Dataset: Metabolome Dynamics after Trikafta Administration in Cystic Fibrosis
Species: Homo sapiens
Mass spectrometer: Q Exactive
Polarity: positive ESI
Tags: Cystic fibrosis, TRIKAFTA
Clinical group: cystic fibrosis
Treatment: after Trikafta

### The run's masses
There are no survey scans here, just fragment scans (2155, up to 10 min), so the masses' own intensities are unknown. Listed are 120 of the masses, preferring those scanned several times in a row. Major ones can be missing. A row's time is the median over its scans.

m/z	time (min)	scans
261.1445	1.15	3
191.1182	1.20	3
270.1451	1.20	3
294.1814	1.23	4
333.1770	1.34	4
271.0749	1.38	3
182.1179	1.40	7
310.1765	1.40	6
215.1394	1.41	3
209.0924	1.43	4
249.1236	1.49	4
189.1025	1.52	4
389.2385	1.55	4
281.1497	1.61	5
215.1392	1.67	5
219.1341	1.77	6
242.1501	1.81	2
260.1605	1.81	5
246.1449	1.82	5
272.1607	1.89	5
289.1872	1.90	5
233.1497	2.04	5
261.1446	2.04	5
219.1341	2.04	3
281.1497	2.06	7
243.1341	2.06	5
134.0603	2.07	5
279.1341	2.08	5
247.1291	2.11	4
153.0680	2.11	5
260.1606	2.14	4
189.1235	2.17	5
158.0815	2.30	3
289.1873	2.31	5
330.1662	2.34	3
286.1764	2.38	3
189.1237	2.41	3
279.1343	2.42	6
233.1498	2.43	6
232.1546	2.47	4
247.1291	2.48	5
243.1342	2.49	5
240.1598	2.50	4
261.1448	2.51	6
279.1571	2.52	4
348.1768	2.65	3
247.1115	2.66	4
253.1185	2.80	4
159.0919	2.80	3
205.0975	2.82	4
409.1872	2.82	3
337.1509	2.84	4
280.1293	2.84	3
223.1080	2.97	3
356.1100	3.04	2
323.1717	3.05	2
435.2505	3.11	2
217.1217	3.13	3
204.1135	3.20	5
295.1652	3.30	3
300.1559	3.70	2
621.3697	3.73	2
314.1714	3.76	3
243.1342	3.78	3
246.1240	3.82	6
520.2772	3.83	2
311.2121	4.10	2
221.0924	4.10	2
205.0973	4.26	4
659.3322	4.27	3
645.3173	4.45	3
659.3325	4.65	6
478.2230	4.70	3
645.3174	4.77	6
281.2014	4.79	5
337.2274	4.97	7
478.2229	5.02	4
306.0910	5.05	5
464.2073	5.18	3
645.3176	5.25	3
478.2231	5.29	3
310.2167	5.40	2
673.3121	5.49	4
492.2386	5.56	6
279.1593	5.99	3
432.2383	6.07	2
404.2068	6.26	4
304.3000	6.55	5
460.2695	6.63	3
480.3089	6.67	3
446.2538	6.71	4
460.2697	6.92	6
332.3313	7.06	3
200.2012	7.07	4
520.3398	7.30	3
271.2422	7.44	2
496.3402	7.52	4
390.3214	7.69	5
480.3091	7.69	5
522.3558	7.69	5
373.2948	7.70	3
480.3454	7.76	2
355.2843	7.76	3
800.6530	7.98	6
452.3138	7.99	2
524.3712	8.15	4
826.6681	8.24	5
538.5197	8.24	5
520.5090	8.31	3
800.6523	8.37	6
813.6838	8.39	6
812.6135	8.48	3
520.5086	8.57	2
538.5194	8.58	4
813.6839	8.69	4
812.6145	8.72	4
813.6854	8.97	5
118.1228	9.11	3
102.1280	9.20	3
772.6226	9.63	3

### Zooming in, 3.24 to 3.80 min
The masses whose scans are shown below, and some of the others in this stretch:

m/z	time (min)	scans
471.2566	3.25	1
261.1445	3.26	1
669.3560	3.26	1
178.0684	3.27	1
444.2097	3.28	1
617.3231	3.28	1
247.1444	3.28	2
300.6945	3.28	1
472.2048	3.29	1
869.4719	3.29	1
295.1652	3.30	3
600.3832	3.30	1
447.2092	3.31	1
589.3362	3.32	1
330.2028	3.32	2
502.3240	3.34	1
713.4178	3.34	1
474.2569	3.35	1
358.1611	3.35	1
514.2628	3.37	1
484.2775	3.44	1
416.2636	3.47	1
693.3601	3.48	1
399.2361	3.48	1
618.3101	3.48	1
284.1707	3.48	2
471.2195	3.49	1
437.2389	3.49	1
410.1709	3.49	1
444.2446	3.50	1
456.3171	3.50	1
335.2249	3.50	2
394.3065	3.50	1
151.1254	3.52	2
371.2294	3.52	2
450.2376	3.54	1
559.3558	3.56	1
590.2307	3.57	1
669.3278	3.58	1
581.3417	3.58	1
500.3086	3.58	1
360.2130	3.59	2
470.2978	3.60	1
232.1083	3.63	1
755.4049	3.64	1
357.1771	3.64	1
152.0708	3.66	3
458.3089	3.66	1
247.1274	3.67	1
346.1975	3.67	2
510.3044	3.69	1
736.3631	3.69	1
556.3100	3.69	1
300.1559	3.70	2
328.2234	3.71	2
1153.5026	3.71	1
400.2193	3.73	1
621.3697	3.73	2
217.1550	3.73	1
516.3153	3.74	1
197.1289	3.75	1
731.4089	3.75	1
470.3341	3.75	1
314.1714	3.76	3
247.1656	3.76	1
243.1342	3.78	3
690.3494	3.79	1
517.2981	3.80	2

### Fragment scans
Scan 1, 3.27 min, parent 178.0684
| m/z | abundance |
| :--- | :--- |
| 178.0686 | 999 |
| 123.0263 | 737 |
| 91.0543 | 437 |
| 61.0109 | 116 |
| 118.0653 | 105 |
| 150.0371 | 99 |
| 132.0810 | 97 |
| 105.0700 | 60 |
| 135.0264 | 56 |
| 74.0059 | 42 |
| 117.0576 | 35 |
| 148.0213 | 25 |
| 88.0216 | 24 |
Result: Ion formula C10H12NS+; adduct and structure open.
Peak assignments: 178.0686 = C10H12NS+ precursor | 150.0371 = C8H8NS+ (loss of C2H4) | 135.0264 = C8H7S+ (loss of C2H5N) | 132.0810 = C9H10N+ (loss of CH2S) | 123.0263 = C7H7S+ (loss of C3H5N) | 118.0653 = C8H8N+ (loss of C2H4S) | 105.0700 = C8H9+ (loss of C2H3NS) | 91.0543 = C7H7+ (loss of C3H5NS) | 74.0059 = C2H4NS+ | 61.0109 = C2H5S+

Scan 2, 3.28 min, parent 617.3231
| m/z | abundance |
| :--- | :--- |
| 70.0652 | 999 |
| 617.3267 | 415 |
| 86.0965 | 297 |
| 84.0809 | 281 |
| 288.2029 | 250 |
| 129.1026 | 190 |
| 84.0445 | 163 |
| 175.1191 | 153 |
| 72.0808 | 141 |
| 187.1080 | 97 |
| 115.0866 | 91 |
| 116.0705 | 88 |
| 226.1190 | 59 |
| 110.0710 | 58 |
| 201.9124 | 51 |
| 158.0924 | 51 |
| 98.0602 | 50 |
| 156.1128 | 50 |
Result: Ion C25H45N8O10+, likely [M+H]+ of C25H44N8O10; structure open. Class: Polypeptides.
Peak assignments: 617.3267 = C25H45N8O10+ precursor | 288.2029 = C12H26N5O3+ | 226.1190 = C10H16N3O3+ | 187.1080 = C8H15N2O3+ | 175.1191 = C6H15N4O2+ | 158.0924 = C6H12N3O2+ | 156.1128 = C7H14N3O+ | 129.1026 = C6H13N2O+ | 116.0705 = C5H10NO2+ | 115.0866 = C5H11N2O+ | 110.0710 = C5H8N3+ | 98.0602 = C5H8NO+ | 86.0965 = C5H12N+ | 84.0809 = C5H10N+ | 84.0445 = C4H6NO+ | 72.0808 = C4H10N+ | 70.0652 = C4H8N+

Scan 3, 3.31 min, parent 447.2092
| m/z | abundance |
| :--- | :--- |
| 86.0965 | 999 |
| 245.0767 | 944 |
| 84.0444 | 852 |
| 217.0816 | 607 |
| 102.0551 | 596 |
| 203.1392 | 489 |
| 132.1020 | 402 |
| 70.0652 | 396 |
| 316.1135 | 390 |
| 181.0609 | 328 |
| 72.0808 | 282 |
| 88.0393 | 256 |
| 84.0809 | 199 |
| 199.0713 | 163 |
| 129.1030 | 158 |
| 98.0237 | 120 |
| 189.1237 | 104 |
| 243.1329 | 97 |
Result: Ion C18H31N4O9+, likely [M+H]+ of C18H30N4O9; structure open. Class: Polypeptides.
Peak assignments: 316.1135 = C12H18N3O7+ | 245.0767 = C9H13N2O6+ | 217.0816 = C8H13N2O5+ | 203.1392 = C9H19N2O3+ | 199.0713 = C8H11N2O4+ | 189.1237 = C8H17N2O3+ | 181.0609 = C8H9N2O3+ | 132.1020 = C6H14NO2+ | 129.1030 = C6H13N2O+ | 102.0551 = C4H8NO2+ | 98.0237 = C4H4NO2+ | 88.0393 = C3H6NO2+ | 86.0965 = C5H12N+ | 84.0809 = C5H10N+ | 84.0444 = C4H6NO+ | 72.0808 = C4H10N+ | 70.0652 = C4H8N+

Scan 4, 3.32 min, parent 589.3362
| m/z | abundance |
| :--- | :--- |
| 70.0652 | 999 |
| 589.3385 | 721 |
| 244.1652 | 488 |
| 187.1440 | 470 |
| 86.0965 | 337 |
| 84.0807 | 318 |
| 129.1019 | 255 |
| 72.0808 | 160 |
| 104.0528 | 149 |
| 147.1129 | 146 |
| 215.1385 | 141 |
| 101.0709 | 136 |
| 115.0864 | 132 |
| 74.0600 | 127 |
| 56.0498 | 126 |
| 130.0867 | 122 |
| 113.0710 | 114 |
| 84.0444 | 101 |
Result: Ion C26H49N6O7S+, likely [M+H]+ of C26H48N6O7S; structure open. Class: Polypeptides.
Peak assignments: 589.3385 = C26H49N6O7S+ precursor | 244.1652 = C11H22N3O3+ | 215.1385 = C10H19N2O3+ | 187.1440 = C9H19N2O2+ | 147.1129 = C6H15N2O2+ | 130.0867 = C6H12NO2+ | 129.1019 = C6H13N2O+ | 115.0864 = C5H11N2O+ | 113.0710 = C5H9N2O+ | 104.0528 = C4H10NS+ | 101.0709 = C4H9N2O+ | 86.0965 = C5H12N+ | 84.0807 = C5H10N+ | 84.0444 = C4H6NO+ | 74.0600 = C3H8NO+ | 72.0808 = C4H10N+ | 70.0652 = C4H8N+ | 56.0498 = C3H6N+

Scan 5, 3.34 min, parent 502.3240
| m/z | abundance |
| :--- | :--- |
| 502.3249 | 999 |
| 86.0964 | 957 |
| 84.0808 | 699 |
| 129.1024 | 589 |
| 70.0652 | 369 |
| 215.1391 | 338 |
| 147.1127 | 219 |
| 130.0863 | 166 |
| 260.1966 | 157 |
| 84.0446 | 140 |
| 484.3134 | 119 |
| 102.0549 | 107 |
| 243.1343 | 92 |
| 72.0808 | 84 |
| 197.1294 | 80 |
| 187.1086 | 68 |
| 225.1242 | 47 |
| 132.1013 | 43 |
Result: Ion C23H44N5O7+, likely [M+H]+ of C23H43N5O7; structure open. Class: Polypeptides.
Peak assignments: 502.3249 = C23H44N5O7+ precursor | 484.3134 = C23H42N5O6+ (loss of H2O) | 260.1966 = C12H26N3O3+ | 243.1343 = C11H19N2O4+ | 225.1242 = C11H17N2O3+ | 215.1391 = C10H19N2O3+ | 197.1294 = C10H17N2O2+ | 187.1086 = C8H15N2O3+ | 147.1127 = C6H15N2O2+ | 132.1013 = C6H14NO2+ | 130.0863 = C6H12NO2+ | 129.1024 = C6H13N2O+ | 102.0549 = C4H8NO2+ | 86.0964 = C5H12N+ | 84.0808 = C5H10N+ | 84.0446 = C4H6NO+ | 72.0808 = C4H10N+ | 70.0652 = C4H8N+

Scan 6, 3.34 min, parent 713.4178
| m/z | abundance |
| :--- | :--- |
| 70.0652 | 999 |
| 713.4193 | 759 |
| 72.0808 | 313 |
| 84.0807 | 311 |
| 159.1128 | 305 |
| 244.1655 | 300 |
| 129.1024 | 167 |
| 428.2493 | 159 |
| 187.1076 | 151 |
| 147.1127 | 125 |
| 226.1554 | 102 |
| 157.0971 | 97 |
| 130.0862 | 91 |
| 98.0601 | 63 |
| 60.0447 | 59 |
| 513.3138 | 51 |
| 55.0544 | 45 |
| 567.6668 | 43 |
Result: Low-mass fragments fit 159.1128 C7H15N2O2+, 157.0971 C7H13N2O2+, 147.1127 C6H15N2O2+, 130.0862 C6H12NO2+, 129.1024 C6H13N2O+, 98.0601 C5H8NO+, 84.0807 C5H10N+, 72.0808 C4H10N+, 70.0652 C4H8N+, 60.0447 C2H6NO+. No formula scored well. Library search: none.

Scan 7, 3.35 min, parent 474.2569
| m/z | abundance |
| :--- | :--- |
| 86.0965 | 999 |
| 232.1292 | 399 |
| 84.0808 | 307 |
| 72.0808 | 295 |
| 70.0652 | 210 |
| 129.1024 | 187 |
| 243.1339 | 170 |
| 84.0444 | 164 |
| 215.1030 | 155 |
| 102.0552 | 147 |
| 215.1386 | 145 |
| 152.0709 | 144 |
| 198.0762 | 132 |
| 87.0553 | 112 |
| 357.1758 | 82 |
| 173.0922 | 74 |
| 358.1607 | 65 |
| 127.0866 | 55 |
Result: Ion C20H36N5O8+, likely [M+H]+ of C20H35N5O8; structure open.
Structure candidates for C20H35N5O8 [M+H]+, most likely first: CC(C)CC(N)C(=O)NC(CCC(=O)O)C(=O)NC(CC(N)=O)C(=O)NC(C(=O)O)C(C)C (in silico), p=0.12 | something else, p=0.88
Peak assignments: 358.1607 = C15H24N3O7+ | 357.1758 = C15H25N4O6+ | 243.1339 = C11H19N2O4+ | 232.1292 = C9H18N3O4+ | 215.1386 = C10H19N2O3+ | 215.1030 = C9H15N2O4+ | 198.0762 = C9H12NO4+ | 173.0922 = C7H13N2O3+ | 152.0709 = C8H10NO2+ | 129.1024 = C6H13N2O+ | 127.0866 = C6H11N2O+ | 102.0552 = C4H8NO2+ | 87.0553 = C3H7N2O+ | 86.0965 = C5H12N+ | 84.0808 = C5H10N+ | 84.0444 = C4H6NO+ | 72.0808 = C4H10N+ | 70.0652 = C4H8N+

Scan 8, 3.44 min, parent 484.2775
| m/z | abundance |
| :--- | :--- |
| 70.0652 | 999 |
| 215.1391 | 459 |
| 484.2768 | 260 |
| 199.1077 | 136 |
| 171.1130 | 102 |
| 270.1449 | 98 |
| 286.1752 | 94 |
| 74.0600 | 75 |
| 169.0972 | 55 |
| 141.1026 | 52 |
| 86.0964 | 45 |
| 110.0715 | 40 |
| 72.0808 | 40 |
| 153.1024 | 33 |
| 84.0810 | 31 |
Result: Ion C22H38N5O7+, likely [M+H]+ of C22H37N5O7; structure open. Class: Polypeptides.
Structure candidates for C22H37N5O7 [M+H]+, most likely first: CC(NC(=O)C1CCCN1C(=O)C(N)C(C)O)C(=O)N1CCCC1C(=O)NC(C(=O)O)C(C)C (in silico), p=0.22 | something else, p=0.78
Peak assignments: 484.2768 = C22H38N5O7+ precursor | 286.1752 = C13H24N3O4+ | 270.1449 = C12H20N3O4+ | 215.1391 = C10H19N2O3+ | 199.1077 = C9H15N2O3+ | 171.1130 = C8H15N2O2+ | 169.0972 = C8H13N2O2+ | 141.1026 = C7H13N2O+ | 86.0964 = C5H12N+ | 74.0600 = C3H8NO+ | 70.0652 = C4H8N+

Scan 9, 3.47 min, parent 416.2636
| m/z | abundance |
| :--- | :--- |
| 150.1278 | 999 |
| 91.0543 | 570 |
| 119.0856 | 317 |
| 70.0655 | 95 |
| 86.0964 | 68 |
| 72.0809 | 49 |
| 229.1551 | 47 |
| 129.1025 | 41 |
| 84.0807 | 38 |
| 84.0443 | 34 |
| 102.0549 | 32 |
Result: Low-mass fragments fit 150.1278 C10H16N+, 119.0856 C9H11+, 91.0543 C7H7+, 86.0964 C5H12N+, 70.0655 C4H8N+. Ranked ion formulas (unconfirmed): C21H38NO7+, score 0.33. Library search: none.

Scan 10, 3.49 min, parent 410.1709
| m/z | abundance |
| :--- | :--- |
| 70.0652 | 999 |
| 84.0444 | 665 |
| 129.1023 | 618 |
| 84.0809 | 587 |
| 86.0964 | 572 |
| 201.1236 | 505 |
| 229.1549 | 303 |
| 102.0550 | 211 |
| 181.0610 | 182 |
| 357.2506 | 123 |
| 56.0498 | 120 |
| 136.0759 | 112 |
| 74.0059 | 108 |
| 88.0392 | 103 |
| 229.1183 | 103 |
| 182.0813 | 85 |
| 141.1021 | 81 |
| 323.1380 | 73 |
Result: Ranked ion formulas (unconfirmed): C22H24N3O5+, score 0.60. The first would be C22H23N3O5 as [M+H]+. Assuming C22H24N3O5+: peaks explained: 323.1380 C19H19N2O3+, 229.1183 C10H17N2O4+, 201.1236 C9H17N2O3+, 182.0813 C9H12NO3+, 181.0610 C8H9N2O3+, 141.1021 C7H13N2O+, 136.0759 C8H10NO+, 129.1023 C6H13N2O+, 102.0550 C4H8NO2+, 88.0392 C3H6NO2+, 86.0964 C5H12N+, 84.0809 C5H10N+, 84.0444 C4H6NO+, 70.0652 C4H8N+, 56.0498 C3H6N+. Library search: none.

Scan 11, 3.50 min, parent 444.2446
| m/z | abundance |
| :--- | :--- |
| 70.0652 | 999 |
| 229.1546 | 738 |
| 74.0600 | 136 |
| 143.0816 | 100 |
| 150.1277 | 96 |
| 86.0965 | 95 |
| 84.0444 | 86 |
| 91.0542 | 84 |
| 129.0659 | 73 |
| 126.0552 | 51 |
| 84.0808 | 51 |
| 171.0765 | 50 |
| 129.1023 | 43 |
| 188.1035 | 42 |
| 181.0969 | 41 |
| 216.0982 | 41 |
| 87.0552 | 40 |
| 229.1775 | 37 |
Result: Ion C19H34N5O7+, likely [M+H]+ of C19H33N5O7; structure open.
Peak assignments: 229.1546 = C11H21N2O3+ | 216.0982 = C8H14N3O4+ | 188.1035 = C7H14N3O3+ | 181.0969 = C9H13N2O2+ | 171.0765 = C7H11N2O3+ | 150.1277 = C10H16N+ | 143.0816 = C6H11N2O2+ | 129.1023 = C6H13N2O+ | 129.0659 = C5H9N2O2+ | 126.0552 = C6H8NO2+ | 91.0542 = C7H7+ | 86.0965 = C5H12N+ | 84.0808 = C5H10N+ | 84.0444 = C4H6NO+ | 74.0600 = C3H8NO+ | 70.0652 = C4H8N+

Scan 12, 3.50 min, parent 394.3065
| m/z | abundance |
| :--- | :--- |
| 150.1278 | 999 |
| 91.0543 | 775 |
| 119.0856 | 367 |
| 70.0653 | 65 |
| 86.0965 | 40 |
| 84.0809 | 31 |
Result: C22H40N3O3+ fits the precursor's mass; [M+H]+ of C22H39N3O3. Structure not assigned.
Peak assignments: 150.1278 = C10H16N+ | 119.0856 = C9H11+ | 91.0543 = C7H7+ | 86.0965 = C5H12N+ | 70.0653 = C4H8N+

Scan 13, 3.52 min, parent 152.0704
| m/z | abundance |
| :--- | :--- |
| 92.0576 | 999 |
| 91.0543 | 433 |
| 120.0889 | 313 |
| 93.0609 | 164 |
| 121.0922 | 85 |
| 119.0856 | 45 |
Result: Tentative composition C8H10NO2+. Some main peaks are unassigned, so the spectrum may be mixed.

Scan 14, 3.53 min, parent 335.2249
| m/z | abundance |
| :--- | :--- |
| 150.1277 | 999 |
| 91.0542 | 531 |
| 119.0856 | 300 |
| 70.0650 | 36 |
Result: Low-mass fragments fit 150.1277 C10H16N+, 119.0856 C9H11+, 91.0542 C7H7+. Ranked ion formulas (unconfirmed): C20H32ClN2+, score 0.42. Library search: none.

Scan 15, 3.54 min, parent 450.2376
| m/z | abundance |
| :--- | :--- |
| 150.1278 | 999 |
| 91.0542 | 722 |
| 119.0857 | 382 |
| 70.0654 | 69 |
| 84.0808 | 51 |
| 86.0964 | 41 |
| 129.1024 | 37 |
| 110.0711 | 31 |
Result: Low-mass fragments fit 150.1278 C10H16N+, 119.0857 C9H11+, 91.0542 C7H7+, 84.0808 C5H10N+, 70.0654 C4H8N+. No formula scored well. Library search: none.

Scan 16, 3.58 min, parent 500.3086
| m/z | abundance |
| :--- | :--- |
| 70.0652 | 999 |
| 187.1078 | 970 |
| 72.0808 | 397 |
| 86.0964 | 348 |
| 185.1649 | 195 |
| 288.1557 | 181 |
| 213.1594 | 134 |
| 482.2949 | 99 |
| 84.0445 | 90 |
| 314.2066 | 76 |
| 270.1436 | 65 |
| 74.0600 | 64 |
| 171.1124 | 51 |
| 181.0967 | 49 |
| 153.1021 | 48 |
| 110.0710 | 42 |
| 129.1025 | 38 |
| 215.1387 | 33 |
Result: Ion C23H42N5O7+, likely [M+H]+ of C23H41N5O7; structure open. Class: Polypeptides.
Structure candidates for C23H41N5O7 [M+H]+, most likely first: CC(C)CC(N)C(=O)NC(C(=O)NC(C(=O)N1CCCC1C(=O)NC(C)C(=O)O)C(C)O)C(C)C (in silico), p=0.07 | CC(C)CC(NC(=O)C(N)C(C)C)C(=O)NC(C(=O)N1CCCC1C(=O)NC(C)C(=O)O)C(C)O (in silico), p=0.04 | something else, p=0.89
Peak assignments: 314.2066 = C15H28N3O4+ | 288.1557 = C12H22N3O5+ | 213.1594 = C11H21N2O2+ | 187.1078 = C8H15N2O3+ | 185.1649 = C10H21N2O+ | 181.0967 = C9H13N2O2+ | 171.1124 = C8H15N2O2+ | 153.1021 = C8H13N2O+ | 110.0710 = C5H8N3+ | 86.0964 = C5H12N+ | 84.0445 = C4H6NO+ | 74.0600 = C3H8NO+ | 72.0808 = C4H10N+ | 70.0652 = C4H8N+

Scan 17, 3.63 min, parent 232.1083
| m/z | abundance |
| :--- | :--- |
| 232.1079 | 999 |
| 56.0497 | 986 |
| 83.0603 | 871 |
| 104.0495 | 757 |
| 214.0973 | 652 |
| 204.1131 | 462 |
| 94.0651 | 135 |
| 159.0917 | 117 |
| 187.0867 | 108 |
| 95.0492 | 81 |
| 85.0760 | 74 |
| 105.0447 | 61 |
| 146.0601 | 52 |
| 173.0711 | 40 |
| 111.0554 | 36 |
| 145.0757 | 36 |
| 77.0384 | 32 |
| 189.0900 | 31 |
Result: 4-Formylaminoantipyrine, C12H13N3O2, [M+H]+, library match (level 2). SMILES Cc1c(NC=O)c(=O)n(-c2ccccc2)n1C Stereochemistry is not determined. (Organoheterocyclic compounds > Azoles).
Peak assignments: 232.1079 = C12H14N3O2+ precursor | 214.0973 = C12H12N3O+ (loss of H2O) | 204.1131 = C11H14N3O+ (loss of CO) | 187.0867 = C11H11N2O+ (loss of CH3NO) | 173.0711 = C10H9N2O+ (loss of C2H5NO) | 159.0917 = C10H11N2+ (loss of C2H3NO2) | 146.0601 = C9H8NO+ (loss of C3H6N2O) | 145.0757 = C9H9N2+ (loss of C3H5NO2) | 111.0554 = C5H7N2O+ | 105.0447 = C6H5N2+ | 104.0495 = C7H6N+ | 94.0651 = C6H8N+ | 85.0760 = C4H9N2+ | 83.0603 = C4H7N2+ | 77.0384 = C6H5+ phenyl | 56.0497 = C3H6N+

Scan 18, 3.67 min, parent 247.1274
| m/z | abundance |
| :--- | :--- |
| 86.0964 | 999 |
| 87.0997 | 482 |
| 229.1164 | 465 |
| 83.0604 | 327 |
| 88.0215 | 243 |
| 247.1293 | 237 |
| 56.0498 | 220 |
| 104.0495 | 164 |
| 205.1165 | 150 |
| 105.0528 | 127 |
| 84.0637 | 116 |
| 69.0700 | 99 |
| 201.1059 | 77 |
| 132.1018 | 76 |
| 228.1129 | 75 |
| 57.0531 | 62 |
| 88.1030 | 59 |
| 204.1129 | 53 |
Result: Tentatively 4-Acetamidoantipyrine, CC(=O)Nc1c(C)n(C)n(-c2ccccc2)c1=O (C13H15N3O2, [M+H]+). Class: Azoles. What was isolated is the M+1 isotope of that ion.

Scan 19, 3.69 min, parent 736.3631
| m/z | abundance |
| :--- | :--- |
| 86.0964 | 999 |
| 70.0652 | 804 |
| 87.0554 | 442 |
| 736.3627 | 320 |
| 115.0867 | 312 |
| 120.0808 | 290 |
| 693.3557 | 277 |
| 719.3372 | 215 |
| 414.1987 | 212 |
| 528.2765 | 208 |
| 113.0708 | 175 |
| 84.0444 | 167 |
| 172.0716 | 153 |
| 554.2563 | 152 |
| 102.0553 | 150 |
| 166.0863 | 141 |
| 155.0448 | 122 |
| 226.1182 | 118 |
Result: Ion C32H50N9O11+, likely [M+H]+ of C32H49N9O11; structure open.
Peak assignments: 736.3627 = C32H50N9O11+ precursor | 719.3372 = C32H47N8O11+ (loss of NH3) | 693.3557 = C31H49N8O10+ (loss of HNCO) | 554.2563 = C23H36N7O9+ | 528.2765 = C22H38N7O8+ | 226.1182 = C10H16N3O3+ | 172.0716 = C6H10N3O3+ | 166.0863 = C9H12NO2+ | 155.0448 = C6H7N2O3+ | 120.0808 = C8H10N+ | 115.0867 = C5H11N2O+ | 113.0708 = C5H9N2O+ | 102.0553 = C4H8NO2+ | 87.0554 = C3H7N2O+ | 86.0964 = C5H12N+ | 84.0444 = C4H6NO+ | 70.0652 = C4H8N+

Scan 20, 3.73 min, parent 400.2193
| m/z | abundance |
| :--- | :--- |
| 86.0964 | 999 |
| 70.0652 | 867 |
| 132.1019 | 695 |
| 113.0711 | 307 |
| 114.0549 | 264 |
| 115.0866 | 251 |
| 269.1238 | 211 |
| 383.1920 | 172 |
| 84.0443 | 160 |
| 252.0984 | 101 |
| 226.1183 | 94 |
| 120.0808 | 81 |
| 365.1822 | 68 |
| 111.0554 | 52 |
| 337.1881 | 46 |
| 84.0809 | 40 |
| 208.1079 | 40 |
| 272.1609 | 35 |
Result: Ion C17H30N5O6+, likely [M+H]+ of C17H29N5O6; structure open.
Structure candidates for C17H29N5O6 [M+H]+, most likely first: CC(C)CC(NC(=O)C(CCCNC(N)=O)NC(=O)C1CCC(=O)N1)C(=O)O (in silico), p=0.09 | CCC(C)C(NC(=O)C(CCCNC(N)=O)NC(=O)C1CCC(=O)N1)C(=O)O (in silico), p=0.07 | something else, p=0.84
Peak assignments: 383.1920 = C17H27N4O6+ (loss of NH3) | 365.1822 = C17H25N4O5+ (loss of H2O + NH3) | 337.1881 = C16H25N4O4+ (loss of CH5NO2) | 269.1238 = C11H17N4O4+ | 252.0984 = C11H14N3O4+ | 226.1183 = C10H16N3O3+ | 208.1079 = C10H14N3O2+ | 132.1019 = C6H14NO2+ | 120.0808 = C8H10N+ | 115.0866 = C5H11N2O+ | 114.0549 = C5H8NO2+ | 113.0711 = C5H9N2O+ | 111.0554 = C5H7N2O+ | 86.0964 = C5H12N+ | 84.0809 = C5H10N+ | 84.0443 = C4H6NO+ | 70.0652 = C4H8N+

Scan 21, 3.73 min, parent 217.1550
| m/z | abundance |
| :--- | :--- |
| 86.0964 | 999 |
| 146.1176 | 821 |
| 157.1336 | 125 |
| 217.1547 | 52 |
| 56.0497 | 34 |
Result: Ion C10H21N2O3+, likely [M+H]+ of C10H20N2O3; structure open. Class: Carboxylic acids and derivatives.
Peak assignments: 217.1547 = C10H21N2O3+ precursor | 157.1336 = C8H17N2O+ (loss of C2H4O2) | 146.1176 = C7H16NO2+ (loss of C3H5NO) | 86.0964 = C5H12N+

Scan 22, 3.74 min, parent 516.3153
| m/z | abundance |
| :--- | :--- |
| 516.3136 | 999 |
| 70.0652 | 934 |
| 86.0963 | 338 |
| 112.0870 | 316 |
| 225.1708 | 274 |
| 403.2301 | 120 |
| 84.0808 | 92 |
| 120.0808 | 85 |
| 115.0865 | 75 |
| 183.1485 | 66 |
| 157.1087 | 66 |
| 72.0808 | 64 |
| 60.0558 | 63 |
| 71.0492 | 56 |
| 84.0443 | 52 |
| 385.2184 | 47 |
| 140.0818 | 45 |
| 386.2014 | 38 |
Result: Ion C22H42N7O7+, likely [M+H]+ of C22H41N7O7; structure open.
Peak assignments: 516.3136 = C22H42N7O7+ precursor | 403.2301 = C16H31N6O6+ | 385.2184 = C16H29N6O5+ | 225.1708 = C11H21N4O+ | 183.1485 = C10H19N2O+ | 157.1087 = C6H13N4O+ | 140.0818 = C6H10N3O+ | 120.0808 = C8H10N+ | 115.0865 = C5H11N2O+ | 112.0870 = C5H10N3+ | 86.0963 = C5H12N+ | 84.0808 = C5H10N+ | 84.0443 = C4H6NO+ | 72.0808 = C4H10N+ | 71.0492 = C4H7O+ | 70.0652 = C4H8N+

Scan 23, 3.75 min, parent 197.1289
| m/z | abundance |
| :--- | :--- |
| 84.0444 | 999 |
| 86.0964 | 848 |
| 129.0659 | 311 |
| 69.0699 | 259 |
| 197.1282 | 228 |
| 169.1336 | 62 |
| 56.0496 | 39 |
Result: Ion formula C10H17N2O2+; adduct and structure open. Class: Carboxylic acids and derivatives.
Structure candidates, most likely first: N-(2-hydroxy-3-methylbutyl)-5-oxopyrrolidine-2-carboxamide, CC(C)C(O)CNC(=O)C1CCC(=O)N1 as [M+H-H2O]+, p=0.06 | Fasoracetam, O=C1CCC(C(=O)N2CCCCC2)N1 as [M+H]+, p=0.06 | N-(3-hydroxypentyl)-5-oxopyrrolidine-2-carboxamide, CCC(O)CCNC(=O)C1CCC(=O)N1 as [M+H-H2O]+, p=0.03 | something else, p=0.85
Peak assignments: 197.1282 = C10H17N2O2+ precursor | 169.1336 = C9H17N2O+ (loss of CO) | 129.0659 = C5H9N2O2+ (loss of C5H8) | 86.0964 = C5H12N+ | 84.0444 = C4H6NO+ | 69.0699 = C5H9+

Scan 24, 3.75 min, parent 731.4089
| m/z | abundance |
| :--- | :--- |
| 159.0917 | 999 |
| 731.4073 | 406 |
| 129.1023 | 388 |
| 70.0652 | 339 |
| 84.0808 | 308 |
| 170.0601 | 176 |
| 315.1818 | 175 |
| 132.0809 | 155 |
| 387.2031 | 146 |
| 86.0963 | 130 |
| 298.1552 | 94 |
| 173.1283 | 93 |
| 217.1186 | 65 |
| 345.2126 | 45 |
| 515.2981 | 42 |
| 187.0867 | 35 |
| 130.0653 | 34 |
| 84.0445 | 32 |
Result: Ion C35H55N8O9+, likely [M+H]+ of C35H54N8O9; structure open. Class: Polypeptides.
Peak assignments: 731.4073 = C35H55N8O9+ precursor | 345.2126 = C15H29N4O5+ | 315.1818 = C17H23N4O2+ | 298.1552 = C17H20N3O2+ | 217.1186 = C9H17N2O4+ | 173.1283 = C8H17N2O2+ | 170.0601 = C11H8NO+ | 159.0917 = C10H11N2+ | 132.0809 = C9H10N+ | 129.1023 = C6H13N2O+ | 86.0963 = C5H12N+ | 84.0808 = C5H10N+ | 70.0652 = C4H8N+

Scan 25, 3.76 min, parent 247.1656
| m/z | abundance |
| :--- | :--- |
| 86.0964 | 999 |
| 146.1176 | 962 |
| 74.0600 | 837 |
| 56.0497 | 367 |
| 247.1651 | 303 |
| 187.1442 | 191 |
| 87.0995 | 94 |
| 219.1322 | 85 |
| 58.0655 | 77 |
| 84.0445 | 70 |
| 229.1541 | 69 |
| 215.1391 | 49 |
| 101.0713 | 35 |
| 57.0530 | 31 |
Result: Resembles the [M+H]+ spectrum of Thr-Ile (CCC(C)C(NC(=O)C(N)C(C)O)C(=O)O, m/z 233.1496); the precursor differs by +CH2. 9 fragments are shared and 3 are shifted. Likely C11H22N2O4, observed as [M+H]+. Most simply one more CH2 (methylated form or homolog), position undetermined. The link is tentative.
Peak assignments: 247.1651 = C11H23N2O4+ precursor | 229.1541 = C11H21N2O3+ (loss of H2O) | 215.1391 = C10H19N2O3+ (loss of CH4O) | 187.1442 = C9H19N2O2+ (loss of C2H4O2) | 146.1176 = C7H16NO2+ | 101.0713 = C4H9N2O+ | 86.0964 = C5H12N+ | 84.0445 = C4H6NO+ | 74.0600 = C3H8NO+ | 58.0655 = C3H8N+ | 56.0497 = C3H6N+

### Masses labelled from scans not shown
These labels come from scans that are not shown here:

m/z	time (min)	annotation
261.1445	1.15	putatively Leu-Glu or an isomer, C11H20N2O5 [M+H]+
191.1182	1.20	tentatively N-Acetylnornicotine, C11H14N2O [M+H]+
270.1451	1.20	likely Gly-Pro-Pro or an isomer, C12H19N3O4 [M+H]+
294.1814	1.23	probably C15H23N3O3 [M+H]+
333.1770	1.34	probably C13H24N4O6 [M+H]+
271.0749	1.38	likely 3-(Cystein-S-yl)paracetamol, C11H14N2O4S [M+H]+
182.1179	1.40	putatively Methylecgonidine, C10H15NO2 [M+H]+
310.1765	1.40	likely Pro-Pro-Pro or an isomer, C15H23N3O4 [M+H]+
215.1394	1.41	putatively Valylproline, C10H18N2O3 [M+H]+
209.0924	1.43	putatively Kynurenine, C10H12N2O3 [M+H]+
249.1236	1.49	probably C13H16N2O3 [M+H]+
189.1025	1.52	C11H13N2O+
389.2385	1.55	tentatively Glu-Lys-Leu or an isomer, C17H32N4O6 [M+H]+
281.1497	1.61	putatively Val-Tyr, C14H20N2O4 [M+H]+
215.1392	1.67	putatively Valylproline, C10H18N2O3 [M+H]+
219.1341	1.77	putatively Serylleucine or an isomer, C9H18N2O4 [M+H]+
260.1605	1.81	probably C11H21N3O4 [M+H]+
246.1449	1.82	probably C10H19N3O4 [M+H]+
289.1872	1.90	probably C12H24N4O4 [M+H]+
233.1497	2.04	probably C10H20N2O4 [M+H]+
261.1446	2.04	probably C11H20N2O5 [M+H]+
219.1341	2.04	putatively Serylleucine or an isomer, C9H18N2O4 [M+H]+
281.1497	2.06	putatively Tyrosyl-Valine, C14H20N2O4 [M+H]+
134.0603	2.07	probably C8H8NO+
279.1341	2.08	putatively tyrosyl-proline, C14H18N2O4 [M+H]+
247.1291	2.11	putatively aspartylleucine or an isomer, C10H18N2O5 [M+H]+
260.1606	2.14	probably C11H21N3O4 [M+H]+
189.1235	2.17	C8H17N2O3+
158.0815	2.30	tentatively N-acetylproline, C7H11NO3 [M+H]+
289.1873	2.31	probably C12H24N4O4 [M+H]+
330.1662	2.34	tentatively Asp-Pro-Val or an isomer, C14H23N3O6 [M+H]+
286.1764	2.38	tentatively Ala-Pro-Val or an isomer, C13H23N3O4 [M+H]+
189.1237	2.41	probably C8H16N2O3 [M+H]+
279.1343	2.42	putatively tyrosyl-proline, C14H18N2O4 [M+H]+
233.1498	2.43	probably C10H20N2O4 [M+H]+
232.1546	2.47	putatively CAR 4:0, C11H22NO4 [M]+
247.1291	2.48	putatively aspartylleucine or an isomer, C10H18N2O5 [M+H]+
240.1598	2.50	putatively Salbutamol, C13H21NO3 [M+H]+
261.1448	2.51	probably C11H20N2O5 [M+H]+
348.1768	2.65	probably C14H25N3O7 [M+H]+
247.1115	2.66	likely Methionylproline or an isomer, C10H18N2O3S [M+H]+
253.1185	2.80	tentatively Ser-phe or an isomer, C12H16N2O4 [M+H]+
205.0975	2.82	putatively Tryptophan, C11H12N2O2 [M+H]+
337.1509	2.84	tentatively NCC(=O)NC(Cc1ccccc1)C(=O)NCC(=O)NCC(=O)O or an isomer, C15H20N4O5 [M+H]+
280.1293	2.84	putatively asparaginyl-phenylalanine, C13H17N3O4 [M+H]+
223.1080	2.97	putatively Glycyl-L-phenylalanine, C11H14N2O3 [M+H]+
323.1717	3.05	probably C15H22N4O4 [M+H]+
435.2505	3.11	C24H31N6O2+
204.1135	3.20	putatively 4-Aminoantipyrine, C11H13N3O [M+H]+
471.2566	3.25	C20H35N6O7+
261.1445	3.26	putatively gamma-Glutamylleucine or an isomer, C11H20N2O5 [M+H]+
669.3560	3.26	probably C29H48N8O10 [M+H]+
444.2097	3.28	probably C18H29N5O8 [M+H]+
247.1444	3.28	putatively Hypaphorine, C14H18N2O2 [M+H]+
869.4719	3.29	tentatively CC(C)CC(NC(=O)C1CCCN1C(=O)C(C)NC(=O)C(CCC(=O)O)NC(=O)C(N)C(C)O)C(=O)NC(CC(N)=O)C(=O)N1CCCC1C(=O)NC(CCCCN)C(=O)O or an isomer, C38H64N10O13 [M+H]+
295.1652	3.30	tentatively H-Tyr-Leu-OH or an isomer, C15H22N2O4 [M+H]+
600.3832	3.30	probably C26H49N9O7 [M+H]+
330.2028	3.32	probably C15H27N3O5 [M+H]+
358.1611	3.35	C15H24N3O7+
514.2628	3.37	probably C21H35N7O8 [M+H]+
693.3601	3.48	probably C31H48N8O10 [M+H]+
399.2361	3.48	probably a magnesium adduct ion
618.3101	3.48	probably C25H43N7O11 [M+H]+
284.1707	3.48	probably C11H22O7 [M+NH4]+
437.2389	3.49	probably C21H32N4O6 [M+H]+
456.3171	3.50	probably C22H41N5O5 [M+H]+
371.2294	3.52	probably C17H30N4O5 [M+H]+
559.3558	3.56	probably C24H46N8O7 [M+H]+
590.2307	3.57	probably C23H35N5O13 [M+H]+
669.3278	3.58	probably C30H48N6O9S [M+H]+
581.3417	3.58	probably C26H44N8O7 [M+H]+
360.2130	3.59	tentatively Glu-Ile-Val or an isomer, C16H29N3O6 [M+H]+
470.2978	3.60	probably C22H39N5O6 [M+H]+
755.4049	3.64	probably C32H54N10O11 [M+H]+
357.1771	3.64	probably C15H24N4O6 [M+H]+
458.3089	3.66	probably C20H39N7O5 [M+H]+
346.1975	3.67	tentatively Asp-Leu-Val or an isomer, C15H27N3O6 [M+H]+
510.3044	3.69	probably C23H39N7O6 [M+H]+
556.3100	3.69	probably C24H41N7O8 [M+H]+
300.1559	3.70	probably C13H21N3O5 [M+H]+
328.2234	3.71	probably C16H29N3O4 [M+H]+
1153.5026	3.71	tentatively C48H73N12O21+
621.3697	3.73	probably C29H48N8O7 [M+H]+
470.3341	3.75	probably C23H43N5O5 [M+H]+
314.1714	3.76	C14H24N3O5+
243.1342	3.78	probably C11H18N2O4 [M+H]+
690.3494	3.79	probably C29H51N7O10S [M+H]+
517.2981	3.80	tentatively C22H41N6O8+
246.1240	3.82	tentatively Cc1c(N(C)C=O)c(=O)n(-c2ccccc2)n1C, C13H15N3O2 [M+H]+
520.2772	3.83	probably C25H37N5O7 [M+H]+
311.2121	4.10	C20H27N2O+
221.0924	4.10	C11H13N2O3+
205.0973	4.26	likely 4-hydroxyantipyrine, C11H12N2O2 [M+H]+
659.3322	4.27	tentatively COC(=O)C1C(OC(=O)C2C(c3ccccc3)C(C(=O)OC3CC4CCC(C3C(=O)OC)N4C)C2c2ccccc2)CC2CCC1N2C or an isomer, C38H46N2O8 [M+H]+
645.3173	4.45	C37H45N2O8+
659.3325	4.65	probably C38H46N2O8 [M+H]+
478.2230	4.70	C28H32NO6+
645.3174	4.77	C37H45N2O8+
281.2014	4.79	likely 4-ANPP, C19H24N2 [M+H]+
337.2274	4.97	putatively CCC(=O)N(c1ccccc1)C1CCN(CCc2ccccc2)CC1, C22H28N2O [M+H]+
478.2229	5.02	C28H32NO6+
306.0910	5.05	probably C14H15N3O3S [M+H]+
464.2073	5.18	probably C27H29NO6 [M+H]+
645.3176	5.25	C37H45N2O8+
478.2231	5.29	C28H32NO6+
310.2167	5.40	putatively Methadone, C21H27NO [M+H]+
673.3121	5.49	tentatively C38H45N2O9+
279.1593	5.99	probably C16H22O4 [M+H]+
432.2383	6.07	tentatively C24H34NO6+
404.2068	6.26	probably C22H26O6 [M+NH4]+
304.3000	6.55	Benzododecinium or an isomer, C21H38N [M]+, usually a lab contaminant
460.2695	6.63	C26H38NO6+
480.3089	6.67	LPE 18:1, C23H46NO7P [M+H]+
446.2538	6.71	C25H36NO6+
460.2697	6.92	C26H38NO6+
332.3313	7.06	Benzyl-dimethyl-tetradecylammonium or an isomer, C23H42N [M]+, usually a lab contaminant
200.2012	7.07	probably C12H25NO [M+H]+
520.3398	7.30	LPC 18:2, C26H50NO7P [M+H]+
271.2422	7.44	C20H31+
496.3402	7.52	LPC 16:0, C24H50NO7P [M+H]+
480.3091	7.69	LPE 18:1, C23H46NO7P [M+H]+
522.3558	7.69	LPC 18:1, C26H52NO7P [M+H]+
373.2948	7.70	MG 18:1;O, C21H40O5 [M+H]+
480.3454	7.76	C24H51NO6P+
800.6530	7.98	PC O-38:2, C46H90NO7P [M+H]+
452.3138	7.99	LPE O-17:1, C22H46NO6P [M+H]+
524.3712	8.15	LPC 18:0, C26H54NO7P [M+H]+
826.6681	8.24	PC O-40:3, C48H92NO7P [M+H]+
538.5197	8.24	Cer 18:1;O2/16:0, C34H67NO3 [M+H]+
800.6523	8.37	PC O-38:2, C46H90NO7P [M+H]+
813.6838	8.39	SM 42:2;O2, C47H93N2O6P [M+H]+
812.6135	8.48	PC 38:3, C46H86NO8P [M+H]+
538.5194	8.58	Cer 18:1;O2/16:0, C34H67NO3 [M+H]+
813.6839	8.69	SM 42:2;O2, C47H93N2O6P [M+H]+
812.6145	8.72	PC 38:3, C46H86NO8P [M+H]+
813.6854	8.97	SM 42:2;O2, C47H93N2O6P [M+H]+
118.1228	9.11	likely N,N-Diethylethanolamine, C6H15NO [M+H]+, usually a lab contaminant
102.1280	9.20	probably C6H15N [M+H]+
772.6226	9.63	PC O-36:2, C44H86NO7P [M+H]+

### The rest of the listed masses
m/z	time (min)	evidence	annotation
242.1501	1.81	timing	probably [M+H-H2O]+ of the molecule that gives 260.1605 (C11H21N3O4)
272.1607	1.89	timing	probably [M+H-NH3]+ of the molecule that gives 289.1872 (C12H24N4O4)
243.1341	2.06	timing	probably [M+H-NH3]+ of the molecule that gives 260.1606 (C11H21N3O4)
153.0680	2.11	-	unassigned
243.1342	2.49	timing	probably [M+H-H2O]+ of the molecule that gives 261.1448 (C11H20N2O5)
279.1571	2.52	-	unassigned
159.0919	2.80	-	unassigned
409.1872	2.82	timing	probably [2M+H]+ of the molecule that gives 205.0975 (putatively Tryptophan)
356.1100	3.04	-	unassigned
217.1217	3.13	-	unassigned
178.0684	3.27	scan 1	C10H12NS+
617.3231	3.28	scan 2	probably C25H44N8O10 [M+H]+
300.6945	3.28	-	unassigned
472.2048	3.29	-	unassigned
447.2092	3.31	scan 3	probably C18H30N4O9 [M+H]+
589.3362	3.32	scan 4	probably C26H48N6O7S [M+H]+
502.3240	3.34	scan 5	probably C23H43N5O7 [M+H]+
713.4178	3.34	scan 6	unassigned
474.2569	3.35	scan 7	probably C20H35N5O8 [M+H]+
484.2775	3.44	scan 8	probably C22H37N5O7 [M+H]+
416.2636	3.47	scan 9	unassigned
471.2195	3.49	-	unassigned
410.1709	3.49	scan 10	unassigned
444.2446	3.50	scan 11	probably C19H33N5O7 [M+H]+
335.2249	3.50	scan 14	unassigned
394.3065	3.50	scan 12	probably C22H39N3O3 [M+H]+
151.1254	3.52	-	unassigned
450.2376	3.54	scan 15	unassigned
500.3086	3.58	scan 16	probably C23H41N5O7 [M+H]+
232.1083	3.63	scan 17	putatively 4-Formylaminoantipyrine, C12H13N3O2 [M+H]+
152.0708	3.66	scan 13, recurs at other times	tentatively C8H10NO2+ (the spectrum may be mixed) (perhaps background, or a peak's tail)
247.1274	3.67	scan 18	perhaps an isotope peak of C13H16N3O2+
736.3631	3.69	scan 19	probably C32H49N9O11 [M+H]+
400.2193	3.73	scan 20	probably C17H29N5O6 [M+H]+
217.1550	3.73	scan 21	probably C10H20N2O3 [M+H]+
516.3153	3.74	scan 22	probably C22H41N7O7 [M+H]+
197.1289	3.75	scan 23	C10H17N2O2+
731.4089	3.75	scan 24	probably C35H54N8O9 [M+H]+
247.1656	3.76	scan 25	probably C11H22N2O4 [M+H]+
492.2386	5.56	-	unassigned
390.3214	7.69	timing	probably [M+NH4]+ of the molecule that gives 373.2948 (MG 18:1;O)
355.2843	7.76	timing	probably [M+H-H2O]+ of the molecule that gives 373.2948 (MG 18:1;O)
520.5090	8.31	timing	probably [M+H-H2O]+ of the molecule that gives 538.5197 (Cer 18:1;O2/16:0)
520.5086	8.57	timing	probably [M+H-H2O]+ of the molecule that gives 538.5194 (Cer 18:1;O2/16:0)

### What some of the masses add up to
- At 1.81 min, 2 masses probably come from one molecule, C11H21N3O4: 260.1605 [M+H]+ and 242.1501 [M+H-H2O]+.
- At 1.90 min, 2 masses probably come from one molecule, C12H24N4O4: 289.1872 [M+H]+ and 272.1607 [M+H-NH3]+.
- At 2.14 min, 2 masses probably come from one molecule, C11H21N3O4: 260.1606 [M+H]+ and 243.1341 [M+H-NH3]+.
- At 2.51 min, 2 masses probably come from one molecule, C11H20N2O5: 261.1448 [M+H]+ and 243.1342 [M+H-H2O]+.
- At 2.82 min, 2 masses probably come from one molecule, putatively Tryptophan (C11H12N2O2): 205.0975 [M+H]+ and 409.1872 [2M+H]+.
- At 7.70 min, 3 masses probably come from one molecule, MG 18:1;O (C21H40O5): 373.2948 [M+H]+, 390.3214 [M+NH4]+ and 355.2843 [M+H-H2O]+.
- At 8.24 min, 2 masses probably come from one molecule, Cer 18:1;O2/16:0 (C34H67NO3): 538.5197 [M+H]+ and 520.5090 [M+H-H2O]+.
- At 8.58 min, 2 masses probably come from one molecule, Cer 18:1;O2/16:0 (C34H67NO3): 538.5194 [M+H]+ and 520.5086 [M+H-H2O]+.